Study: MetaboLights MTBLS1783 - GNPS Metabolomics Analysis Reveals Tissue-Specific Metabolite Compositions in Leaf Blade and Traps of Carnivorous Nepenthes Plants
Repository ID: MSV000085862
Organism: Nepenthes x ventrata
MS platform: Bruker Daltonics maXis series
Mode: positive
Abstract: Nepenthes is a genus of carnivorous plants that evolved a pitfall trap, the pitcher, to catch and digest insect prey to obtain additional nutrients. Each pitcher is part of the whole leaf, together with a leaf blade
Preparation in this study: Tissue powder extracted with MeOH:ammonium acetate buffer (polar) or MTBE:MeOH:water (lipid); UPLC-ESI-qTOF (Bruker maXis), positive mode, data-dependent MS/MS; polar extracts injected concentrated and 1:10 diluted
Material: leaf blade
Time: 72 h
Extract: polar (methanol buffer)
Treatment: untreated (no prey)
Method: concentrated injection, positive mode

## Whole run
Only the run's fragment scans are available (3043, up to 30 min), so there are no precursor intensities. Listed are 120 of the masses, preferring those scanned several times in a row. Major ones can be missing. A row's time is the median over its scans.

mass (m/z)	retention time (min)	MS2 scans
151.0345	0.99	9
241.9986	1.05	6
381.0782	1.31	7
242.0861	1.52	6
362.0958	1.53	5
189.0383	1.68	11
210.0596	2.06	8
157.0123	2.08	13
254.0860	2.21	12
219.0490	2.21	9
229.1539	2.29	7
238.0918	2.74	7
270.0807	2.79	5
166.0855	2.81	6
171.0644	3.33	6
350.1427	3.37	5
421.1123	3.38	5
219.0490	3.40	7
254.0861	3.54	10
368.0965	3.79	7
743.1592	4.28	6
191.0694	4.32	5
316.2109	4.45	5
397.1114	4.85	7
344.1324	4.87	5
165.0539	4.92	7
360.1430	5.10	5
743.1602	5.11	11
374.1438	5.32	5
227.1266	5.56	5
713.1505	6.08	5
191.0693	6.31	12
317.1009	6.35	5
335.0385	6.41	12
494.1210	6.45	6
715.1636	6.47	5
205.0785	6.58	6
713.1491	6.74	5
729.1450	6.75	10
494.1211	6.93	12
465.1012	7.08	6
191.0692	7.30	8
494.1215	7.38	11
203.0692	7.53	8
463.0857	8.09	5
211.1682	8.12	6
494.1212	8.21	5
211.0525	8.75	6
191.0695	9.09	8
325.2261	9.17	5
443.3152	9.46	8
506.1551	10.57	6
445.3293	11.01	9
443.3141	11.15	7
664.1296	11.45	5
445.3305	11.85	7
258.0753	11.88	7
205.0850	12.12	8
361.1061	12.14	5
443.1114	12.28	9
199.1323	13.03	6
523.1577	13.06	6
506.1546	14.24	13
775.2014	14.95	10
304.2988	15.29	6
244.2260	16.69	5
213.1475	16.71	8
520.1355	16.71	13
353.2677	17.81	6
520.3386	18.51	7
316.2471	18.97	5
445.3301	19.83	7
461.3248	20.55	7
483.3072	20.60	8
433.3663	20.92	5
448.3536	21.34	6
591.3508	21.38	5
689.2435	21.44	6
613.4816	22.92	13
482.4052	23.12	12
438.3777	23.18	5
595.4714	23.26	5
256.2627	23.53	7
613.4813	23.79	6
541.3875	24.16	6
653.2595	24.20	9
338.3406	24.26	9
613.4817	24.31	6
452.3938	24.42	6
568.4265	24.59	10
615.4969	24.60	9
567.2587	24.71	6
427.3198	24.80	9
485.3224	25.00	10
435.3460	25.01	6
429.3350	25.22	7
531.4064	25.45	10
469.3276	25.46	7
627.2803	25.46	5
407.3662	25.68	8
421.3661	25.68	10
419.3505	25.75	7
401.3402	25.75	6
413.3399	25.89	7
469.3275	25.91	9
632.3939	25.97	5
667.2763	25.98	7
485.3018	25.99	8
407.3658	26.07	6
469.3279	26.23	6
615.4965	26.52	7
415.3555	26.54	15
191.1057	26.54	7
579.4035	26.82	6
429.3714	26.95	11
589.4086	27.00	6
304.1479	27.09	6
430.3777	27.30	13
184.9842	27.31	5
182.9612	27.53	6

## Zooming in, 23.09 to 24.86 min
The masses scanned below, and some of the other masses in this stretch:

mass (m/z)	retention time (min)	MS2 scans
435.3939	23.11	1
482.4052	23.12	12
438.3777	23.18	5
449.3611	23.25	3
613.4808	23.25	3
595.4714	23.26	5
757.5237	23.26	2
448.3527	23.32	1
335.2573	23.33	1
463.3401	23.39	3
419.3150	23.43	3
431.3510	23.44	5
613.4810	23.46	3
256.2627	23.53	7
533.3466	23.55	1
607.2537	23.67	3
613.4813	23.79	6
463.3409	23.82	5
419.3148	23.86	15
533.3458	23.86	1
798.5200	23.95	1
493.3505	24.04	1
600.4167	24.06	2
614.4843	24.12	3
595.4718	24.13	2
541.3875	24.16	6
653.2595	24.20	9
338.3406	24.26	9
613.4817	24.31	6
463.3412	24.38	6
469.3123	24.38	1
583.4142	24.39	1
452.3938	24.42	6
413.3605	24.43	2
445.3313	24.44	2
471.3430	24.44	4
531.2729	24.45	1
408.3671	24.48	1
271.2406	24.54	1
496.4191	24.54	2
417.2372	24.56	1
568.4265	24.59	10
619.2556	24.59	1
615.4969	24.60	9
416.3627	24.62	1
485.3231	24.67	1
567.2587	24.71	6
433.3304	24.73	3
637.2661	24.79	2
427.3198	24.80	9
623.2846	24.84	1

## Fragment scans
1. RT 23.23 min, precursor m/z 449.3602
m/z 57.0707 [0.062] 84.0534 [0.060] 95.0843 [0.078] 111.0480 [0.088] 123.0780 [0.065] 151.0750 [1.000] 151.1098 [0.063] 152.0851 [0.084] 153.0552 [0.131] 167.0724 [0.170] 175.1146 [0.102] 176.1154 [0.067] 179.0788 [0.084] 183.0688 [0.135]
Composition C28H49O4+; not identified further.

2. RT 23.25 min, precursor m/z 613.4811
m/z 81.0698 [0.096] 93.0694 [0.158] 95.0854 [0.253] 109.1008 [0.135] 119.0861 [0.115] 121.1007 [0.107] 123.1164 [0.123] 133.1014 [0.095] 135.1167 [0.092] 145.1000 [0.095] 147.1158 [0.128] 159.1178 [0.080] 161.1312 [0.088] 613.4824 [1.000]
Peaks explained: 147.1158 C11H15+, 123.1164 C9H15+, 121.1007 C9H13+, 109.1008 C8H13+, 95.0854 C7H11+, 93.0694 C7H9+. Ion formula probably C39H65O5+.

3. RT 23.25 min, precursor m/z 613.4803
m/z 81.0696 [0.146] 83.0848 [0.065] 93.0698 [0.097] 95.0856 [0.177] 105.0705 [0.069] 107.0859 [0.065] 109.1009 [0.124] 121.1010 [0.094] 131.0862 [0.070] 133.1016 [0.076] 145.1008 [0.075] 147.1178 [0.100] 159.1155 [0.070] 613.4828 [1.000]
Fragment formulas: 109.1009 C8H13+, 95.0856 C7H11+, 93.0698 C7H9+, 81.0696 C6H9+. Likely formula C39H64O5 ([M+H]+, ion C39H65O5+). Likely class: Glycerolipids.

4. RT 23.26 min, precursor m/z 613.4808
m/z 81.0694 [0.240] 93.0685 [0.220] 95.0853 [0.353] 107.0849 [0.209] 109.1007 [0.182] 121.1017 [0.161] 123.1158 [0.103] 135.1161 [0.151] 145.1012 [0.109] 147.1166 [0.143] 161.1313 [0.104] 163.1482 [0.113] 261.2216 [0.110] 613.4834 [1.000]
Assigned product ions: 95.0853 C7H11+, 93.0685 C7H9+, 81.0694 C6H9+. Likely formula C39H64O5 ([M+H]+, ion C39H65O5+).

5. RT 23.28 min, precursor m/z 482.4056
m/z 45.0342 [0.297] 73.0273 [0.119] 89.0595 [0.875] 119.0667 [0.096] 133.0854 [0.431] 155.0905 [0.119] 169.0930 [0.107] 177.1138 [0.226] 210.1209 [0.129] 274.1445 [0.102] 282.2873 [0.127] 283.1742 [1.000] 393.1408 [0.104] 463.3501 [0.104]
Ion formula probably C25H56NO7+. This scan alone may not settle the call.

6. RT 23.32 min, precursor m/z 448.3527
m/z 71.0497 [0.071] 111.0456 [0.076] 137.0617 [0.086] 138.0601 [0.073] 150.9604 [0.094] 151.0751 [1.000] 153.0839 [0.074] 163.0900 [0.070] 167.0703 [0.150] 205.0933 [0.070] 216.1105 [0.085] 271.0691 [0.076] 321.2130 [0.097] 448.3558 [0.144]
Fragments with one fitting formula: 167.0703 C9H11O3+, 151.0751 C9H11O2+. Formula candidates: C24H51NO4P+, score 0.15. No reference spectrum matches.

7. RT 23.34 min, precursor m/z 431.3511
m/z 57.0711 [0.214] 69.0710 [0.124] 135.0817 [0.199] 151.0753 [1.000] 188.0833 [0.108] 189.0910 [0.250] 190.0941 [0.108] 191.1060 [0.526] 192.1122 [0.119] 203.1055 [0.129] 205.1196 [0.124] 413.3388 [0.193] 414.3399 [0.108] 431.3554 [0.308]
Ion formula probably C28H47O3+.

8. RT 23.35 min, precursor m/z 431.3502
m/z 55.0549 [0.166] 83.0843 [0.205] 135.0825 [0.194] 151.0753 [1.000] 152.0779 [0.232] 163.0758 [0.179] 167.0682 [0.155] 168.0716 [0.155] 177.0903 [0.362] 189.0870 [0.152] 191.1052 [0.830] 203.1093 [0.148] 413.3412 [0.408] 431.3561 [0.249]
Composition C28H47O3+; not identified further.

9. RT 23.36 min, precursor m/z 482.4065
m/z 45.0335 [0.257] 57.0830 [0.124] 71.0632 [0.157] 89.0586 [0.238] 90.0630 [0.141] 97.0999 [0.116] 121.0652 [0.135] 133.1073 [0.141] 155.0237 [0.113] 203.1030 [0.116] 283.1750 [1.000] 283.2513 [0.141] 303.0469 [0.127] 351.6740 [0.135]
Fragments with one fitting formula: 45.0335 C2H5O+. No formula scored well. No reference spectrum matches.

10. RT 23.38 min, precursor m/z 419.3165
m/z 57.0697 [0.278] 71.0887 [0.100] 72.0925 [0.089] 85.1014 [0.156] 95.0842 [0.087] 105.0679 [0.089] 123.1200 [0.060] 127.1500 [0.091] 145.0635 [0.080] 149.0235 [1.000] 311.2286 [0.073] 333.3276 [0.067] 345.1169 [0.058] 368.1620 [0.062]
Fragments with one fitting formula: 85.1014 C6H13+, 57.0697 C4H9+. No formula scored well. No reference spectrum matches.

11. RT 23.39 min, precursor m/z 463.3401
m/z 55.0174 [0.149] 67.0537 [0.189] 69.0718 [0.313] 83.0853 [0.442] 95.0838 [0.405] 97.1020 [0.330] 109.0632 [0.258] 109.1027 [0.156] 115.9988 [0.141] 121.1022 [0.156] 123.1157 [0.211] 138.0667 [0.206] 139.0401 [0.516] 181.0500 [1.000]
Peaks explained: 123.1157 C9H15+, 83.0853 C6H11+, 67.0537 C5H7+, 55.0174 C3H3O+. Ion formula probably C28H47O5+.

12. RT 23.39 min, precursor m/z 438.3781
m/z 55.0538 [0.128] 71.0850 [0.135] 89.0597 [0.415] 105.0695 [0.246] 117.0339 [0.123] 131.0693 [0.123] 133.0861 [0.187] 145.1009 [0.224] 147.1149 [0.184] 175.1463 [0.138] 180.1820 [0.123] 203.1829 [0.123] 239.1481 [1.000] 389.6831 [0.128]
Ion formula probably C23H52NO6+. This scan alone may not settle the call.
Candidates for C23H48O6 [M+NH4]+, with the chance of each: 2-[2-[2-[2-(2-tridecoxyethoxy)ethoxy]ethoxy]ethoxy]ethanol, CCCCCCCCCCCCCOCCOCCOCCOCCOCCO 0.24; not listed 0.76

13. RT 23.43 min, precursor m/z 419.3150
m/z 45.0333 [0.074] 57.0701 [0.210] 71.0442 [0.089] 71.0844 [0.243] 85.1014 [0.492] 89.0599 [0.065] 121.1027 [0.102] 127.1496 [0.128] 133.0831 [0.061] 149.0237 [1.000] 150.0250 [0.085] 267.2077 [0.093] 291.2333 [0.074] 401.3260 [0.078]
Composition C26H43O4+; not identified further. This scan alone may not settle the call.

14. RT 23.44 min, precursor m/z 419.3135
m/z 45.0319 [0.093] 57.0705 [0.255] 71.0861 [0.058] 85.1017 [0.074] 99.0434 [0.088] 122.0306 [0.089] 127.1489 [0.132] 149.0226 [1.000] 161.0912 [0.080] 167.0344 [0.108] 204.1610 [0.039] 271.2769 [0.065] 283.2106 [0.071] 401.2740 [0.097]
Fragments: 149.0226 C8H5O3+, 99.0434 C5H7O2+, 85.1017 C6H13+, 71.0861 C5H11+, 57.0705 C4H9+. Likely formula C26H42O4 ([M+H]+, ion C26H43O4+).

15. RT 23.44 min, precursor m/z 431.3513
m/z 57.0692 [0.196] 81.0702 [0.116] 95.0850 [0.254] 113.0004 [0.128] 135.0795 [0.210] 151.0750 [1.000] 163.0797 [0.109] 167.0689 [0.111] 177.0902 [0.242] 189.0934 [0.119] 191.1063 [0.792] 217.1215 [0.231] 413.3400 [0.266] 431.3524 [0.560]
Ion formula probably C28H47O3+.

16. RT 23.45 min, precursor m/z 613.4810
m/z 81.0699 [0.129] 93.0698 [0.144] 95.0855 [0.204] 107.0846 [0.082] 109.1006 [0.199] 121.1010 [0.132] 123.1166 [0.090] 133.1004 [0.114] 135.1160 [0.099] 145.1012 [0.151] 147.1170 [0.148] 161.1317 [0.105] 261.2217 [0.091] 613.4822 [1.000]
Likely formula C39H64O5 ([M+H]+, ion C39H65O5+).

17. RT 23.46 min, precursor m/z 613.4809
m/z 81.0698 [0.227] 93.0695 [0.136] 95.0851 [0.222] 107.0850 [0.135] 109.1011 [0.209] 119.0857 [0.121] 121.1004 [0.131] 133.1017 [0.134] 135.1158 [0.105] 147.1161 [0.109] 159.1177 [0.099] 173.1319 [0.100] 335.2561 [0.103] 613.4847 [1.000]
C39H64O5, seen as [M+H]+: DG 18:3_18:3.

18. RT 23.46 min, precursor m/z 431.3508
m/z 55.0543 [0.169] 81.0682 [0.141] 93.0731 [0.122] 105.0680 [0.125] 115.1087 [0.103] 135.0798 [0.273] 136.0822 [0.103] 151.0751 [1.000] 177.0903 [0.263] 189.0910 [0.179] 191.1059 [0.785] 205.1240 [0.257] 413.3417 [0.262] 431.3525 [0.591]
Composition C28H47O3+; not identified further.

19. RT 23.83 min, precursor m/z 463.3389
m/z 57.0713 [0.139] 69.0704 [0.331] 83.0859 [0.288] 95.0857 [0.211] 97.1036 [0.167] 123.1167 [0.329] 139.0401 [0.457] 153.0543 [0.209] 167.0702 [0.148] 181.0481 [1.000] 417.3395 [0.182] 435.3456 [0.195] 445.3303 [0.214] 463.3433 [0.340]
Fragment formulas: 445.3303 C28H45O4+, 181.0481 C9H9O4+, 123.1167 C9H15+, 95.0857 C7H11+, 83.0859 C6H11+, 69.0704 C5H9+. Composition C28H47O5+; not identified further.

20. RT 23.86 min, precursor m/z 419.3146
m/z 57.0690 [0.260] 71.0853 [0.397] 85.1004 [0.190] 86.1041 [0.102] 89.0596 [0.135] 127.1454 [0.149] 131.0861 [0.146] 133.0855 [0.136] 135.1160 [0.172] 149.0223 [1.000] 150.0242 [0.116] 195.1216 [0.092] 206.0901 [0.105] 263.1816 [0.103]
Composition C26H43O4+; not identified further.
Candidates for C26H42O4 [M+H]+, with the chance of each: Diisononyl phthalate, CC(C)CCCCCCOC(=O)c1ccccc1C(=O)OCCCCCCC(C)C 0.26; Octyl decyl phthalate, CCCCCCCCCCOC(=O)c1ccccc1C(=O)OCCCCCCCC 0.04; not listed 0.70

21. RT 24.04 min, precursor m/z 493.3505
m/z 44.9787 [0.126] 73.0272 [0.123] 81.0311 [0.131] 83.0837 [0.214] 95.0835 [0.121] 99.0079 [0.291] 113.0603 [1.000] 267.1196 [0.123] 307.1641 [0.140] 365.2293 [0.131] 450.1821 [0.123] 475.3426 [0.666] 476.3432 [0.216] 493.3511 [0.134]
Assigned product ions: 365.2293 C21H33O5+, 99.0079 C4H3O3+, 73.0272 C3H5O2+. Ion formula probably C29H49O6+.

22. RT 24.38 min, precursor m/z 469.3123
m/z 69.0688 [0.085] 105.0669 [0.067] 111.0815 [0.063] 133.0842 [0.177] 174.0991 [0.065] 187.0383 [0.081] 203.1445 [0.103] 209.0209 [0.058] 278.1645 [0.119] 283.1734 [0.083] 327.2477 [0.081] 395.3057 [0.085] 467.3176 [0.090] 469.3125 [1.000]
Ion formula probably C24H46NaO7+. Another ion of the same compound would help confirm this.

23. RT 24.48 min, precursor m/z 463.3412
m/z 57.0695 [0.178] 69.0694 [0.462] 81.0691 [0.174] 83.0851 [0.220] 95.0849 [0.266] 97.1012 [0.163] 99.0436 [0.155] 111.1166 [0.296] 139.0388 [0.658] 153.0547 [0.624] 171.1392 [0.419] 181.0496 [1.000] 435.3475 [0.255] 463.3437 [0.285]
Composition C28H47O5+; not identified further.

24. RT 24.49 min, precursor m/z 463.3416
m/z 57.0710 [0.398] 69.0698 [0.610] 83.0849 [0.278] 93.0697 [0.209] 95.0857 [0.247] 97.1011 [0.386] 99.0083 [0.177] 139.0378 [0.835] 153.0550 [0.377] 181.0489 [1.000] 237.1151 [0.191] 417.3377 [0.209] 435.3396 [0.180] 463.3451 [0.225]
Composition C28H47O5+; not identified further.

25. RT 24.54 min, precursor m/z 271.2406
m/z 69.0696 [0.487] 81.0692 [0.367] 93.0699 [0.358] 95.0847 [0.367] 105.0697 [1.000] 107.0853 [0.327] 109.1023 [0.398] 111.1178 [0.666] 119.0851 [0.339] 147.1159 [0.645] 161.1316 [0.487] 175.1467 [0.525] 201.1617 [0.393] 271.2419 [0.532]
Composition C20H31+; not identified further.

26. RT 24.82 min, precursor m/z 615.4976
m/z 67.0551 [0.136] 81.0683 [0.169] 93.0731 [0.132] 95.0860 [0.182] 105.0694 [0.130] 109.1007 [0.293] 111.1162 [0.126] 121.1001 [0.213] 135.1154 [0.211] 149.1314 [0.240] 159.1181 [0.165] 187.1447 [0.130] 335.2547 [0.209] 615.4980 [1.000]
Composition C39H67O5+; not identified further. This scan alone may not settle the call.

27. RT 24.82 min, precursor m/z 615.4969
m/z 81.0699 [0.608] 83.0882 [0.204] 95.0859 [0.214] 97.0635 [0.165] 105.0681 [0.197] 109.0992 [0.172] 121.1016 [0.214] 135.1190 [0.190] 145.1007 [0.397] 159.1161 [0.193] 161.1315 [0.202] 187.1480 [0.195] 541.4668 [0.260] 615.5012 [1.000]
Fragments with one fitting formula: 161.1315 C12H17+, 159.1161 C12H15+, 145.1007 C11H13+, 81.0699 C6H9+. No formula scored well. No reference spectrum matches.

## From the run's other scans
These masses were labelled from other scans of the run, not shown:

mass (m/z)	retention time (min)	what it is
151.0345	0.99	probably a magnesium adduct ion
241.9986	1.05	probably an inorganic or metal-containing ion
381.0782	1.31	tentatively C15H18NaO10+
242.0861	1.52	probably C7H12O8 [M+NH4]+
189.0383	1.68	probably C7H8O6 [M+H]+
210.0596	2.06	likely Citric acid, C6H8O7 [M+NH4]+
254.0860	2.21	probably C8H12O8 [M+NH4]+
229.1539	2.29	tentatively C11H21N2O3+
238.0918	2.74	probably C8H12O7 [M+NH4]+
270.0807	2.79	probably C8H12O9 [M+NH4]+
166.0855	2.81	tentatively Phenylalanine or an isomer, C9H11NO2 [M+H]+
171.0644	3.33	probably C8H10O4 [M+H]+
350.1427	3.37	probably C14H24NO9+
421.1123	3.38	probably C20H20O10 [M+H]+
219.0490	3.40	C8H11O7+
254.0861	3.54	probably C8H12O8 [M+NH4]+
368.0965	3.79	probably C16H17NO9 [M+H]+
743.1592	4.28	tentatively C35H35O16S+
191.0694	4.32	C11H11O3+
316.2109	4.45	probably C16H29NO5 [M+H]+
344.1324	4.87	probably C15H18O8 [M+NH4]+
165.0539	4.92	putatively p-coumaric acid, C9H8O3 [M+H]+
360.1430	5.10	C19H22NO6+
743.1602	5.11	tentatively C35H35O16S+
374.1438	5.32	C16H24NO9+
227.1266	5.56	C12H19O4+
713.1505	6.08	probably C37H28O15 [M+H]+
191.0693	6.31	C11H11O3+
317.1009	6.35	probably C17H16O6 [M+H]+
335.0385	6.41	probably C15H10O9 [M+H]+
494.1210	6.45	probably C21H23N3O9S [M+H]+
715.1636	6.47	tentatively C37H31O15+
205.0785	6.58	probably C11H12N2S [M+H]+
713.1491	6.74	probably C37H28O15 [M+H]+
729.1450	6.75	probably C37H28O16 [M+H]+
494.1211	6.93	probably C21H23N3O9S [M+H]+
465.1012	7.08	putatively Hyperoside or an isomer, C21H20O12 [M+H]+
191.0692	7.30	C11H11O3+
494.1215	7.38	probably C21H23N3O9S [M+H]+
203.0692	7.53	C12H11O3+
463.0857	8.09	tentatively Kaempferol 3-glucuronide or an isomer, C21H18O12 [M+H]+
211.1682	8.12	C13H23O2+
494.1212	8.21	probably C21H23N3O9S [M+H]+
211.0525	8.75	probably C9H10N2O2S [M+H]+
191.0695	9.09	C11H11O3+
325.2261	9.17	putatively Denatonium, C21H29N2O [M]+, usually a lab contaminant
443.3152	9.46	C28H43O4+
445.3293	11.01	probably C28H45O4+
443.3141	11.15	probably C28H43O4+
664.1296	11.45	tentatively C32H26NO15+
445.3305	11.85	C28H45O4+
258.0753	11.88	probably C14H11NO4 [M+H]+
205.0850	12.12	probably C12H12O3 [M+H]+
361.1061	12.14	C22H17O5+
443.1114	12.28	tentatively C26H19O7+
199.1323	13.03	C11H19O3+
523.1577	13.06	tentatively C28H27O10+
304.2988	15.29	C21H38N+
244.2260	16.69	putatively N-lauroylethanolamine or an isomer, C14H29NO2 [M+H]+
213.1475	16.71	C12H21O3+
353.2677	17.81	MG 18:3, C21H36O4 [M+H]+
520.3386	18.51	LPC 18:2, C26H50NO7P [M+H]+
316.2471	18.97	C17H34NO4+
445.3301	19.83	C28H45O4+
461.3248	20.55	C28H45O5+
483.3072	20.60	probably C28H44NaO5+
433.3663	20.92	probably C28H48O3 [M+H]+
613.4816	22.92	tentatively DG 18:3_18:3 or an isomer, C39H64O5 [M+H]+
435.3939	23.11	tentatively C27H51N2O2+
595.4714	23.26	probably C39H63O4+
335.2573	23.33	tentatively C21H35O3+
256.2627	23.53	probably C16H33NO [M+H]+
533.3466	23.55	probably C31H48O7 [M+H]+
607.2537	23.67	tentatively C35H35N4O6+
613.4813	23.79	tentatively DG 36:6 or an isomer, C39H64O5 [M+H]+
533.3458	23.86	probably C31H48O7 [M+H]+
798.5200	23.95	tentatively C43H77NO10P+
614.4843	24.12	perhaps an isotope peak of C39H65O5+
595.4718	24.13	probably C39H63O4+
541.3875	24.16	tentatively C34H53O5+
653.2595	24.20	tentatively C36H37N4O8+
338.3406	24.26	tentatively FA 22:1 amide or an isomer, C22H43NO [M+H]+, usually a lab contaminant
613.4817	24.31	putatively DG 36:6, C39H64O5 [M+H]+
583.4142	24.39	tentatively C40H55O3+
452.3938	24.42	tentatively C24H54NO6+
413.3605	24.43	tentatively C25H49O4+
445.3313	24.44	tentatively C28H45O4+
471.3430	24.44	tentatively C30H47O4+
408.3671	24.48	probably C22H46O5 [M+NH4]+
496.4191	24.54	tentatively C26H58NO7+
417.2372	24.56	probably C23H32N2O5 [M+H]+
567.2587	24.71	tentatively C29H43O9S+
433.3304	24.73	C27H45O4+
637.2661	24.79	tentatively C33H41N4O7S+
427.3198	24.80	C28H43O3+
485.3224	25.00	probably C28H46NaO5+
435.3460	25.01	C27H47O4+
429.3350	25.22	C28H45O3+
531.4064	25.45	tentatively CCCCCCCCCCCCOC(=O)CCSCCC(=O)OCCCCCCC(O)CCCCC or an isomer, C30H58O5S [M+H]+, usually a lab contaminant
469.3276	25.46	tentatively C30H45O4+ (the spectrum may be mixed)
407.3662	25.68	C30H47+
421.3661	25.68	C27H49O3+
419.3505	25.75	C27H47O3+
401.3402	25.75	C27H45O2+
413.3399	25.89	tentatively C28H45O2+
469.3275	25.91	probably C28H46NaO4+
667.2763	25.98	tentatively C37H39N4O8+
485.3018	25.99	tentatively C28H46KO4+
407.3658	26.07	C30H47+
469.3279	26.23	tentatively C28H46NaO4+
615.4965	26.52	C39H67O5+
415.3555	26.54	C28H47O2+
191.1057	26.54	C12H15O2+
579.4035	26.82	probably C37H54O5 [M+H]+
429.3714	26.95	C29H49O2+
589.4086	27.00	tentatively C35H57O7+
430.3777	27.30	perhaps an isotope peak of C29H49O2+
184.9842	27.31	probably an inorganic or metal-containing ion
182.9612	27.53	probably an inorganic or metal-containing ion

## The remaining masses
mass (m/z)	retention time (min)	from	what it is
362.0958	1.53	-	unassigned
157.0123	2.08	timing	probably [M+H-2H2O]+ of the molecule that gives 210.0596 (likely Citric acid)
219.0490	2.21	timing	probably [M+H-H2O]+ of the molecule that gives 254.0860 (C8H12O8)
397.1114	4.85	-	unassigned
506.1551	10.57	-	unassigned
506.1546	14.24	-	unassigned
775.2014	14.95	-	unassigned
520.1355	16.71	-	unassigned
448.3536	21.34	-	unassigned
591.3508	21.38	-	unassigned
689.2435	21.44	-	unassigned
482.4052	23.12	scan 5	tentatively C25H56NO7+
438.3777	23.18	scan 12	tentatively C23H52NO6+
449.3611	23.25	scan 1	C28H49O4+
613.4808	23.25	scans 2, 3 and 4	probably C39H64O5 [M+H]+
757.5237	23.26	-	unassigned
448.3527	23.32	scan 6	unassigned
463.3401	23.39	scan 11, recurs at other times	tentatively C28H47O5+ (perhaps background, or a peak's tail)
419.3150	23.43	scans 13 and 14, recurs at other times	probably C26H42O4 [M+H]+ (perhaps background, or a peak's tail)
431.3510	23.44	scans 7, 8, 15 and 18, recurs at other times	tentatively C28H47O3+ (perhaps background, or a peak's tail)
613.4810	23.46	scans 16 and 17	putatively DG 18:3_18:3, C39H64O5 [M+H]+
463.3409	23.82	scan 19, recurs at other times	C28H47O5+ (perhaps background, or a peak's tail)
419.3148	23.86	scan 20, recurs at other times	C26H43O4+ (perhaps background, or a peak's tail)
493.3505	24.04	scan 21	tentatively C29H49O6+
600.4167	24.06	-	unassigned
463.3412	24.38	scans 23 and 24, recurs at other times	C28H47O5+ (perhaps background, or a peak's tail)
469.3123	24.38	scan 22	tentatively C24H46NaO7+
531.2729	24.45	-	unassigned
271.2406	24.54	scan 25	C20H31+
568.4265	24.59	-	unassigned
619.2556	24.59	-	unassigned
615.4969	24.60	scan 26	probably C39H67O5+
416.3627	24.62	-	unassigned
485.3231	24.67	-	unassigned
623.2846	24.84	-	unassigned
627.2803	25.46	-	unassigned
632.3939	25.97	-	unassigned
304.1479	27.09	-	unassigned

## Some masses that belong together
- At 2.06 min, 2 masses probably come from one molecule, likely Citric acid (C6H8O7): 210.0596 [M+NH4]+ and 157.0123 [M+H-2H2O]+.
- At 2.21 min, 2 masses probably come from one molecule, C8H12O8: 254.0860 [M+NH4]+ and 219.0490 [M+H-H2O]+.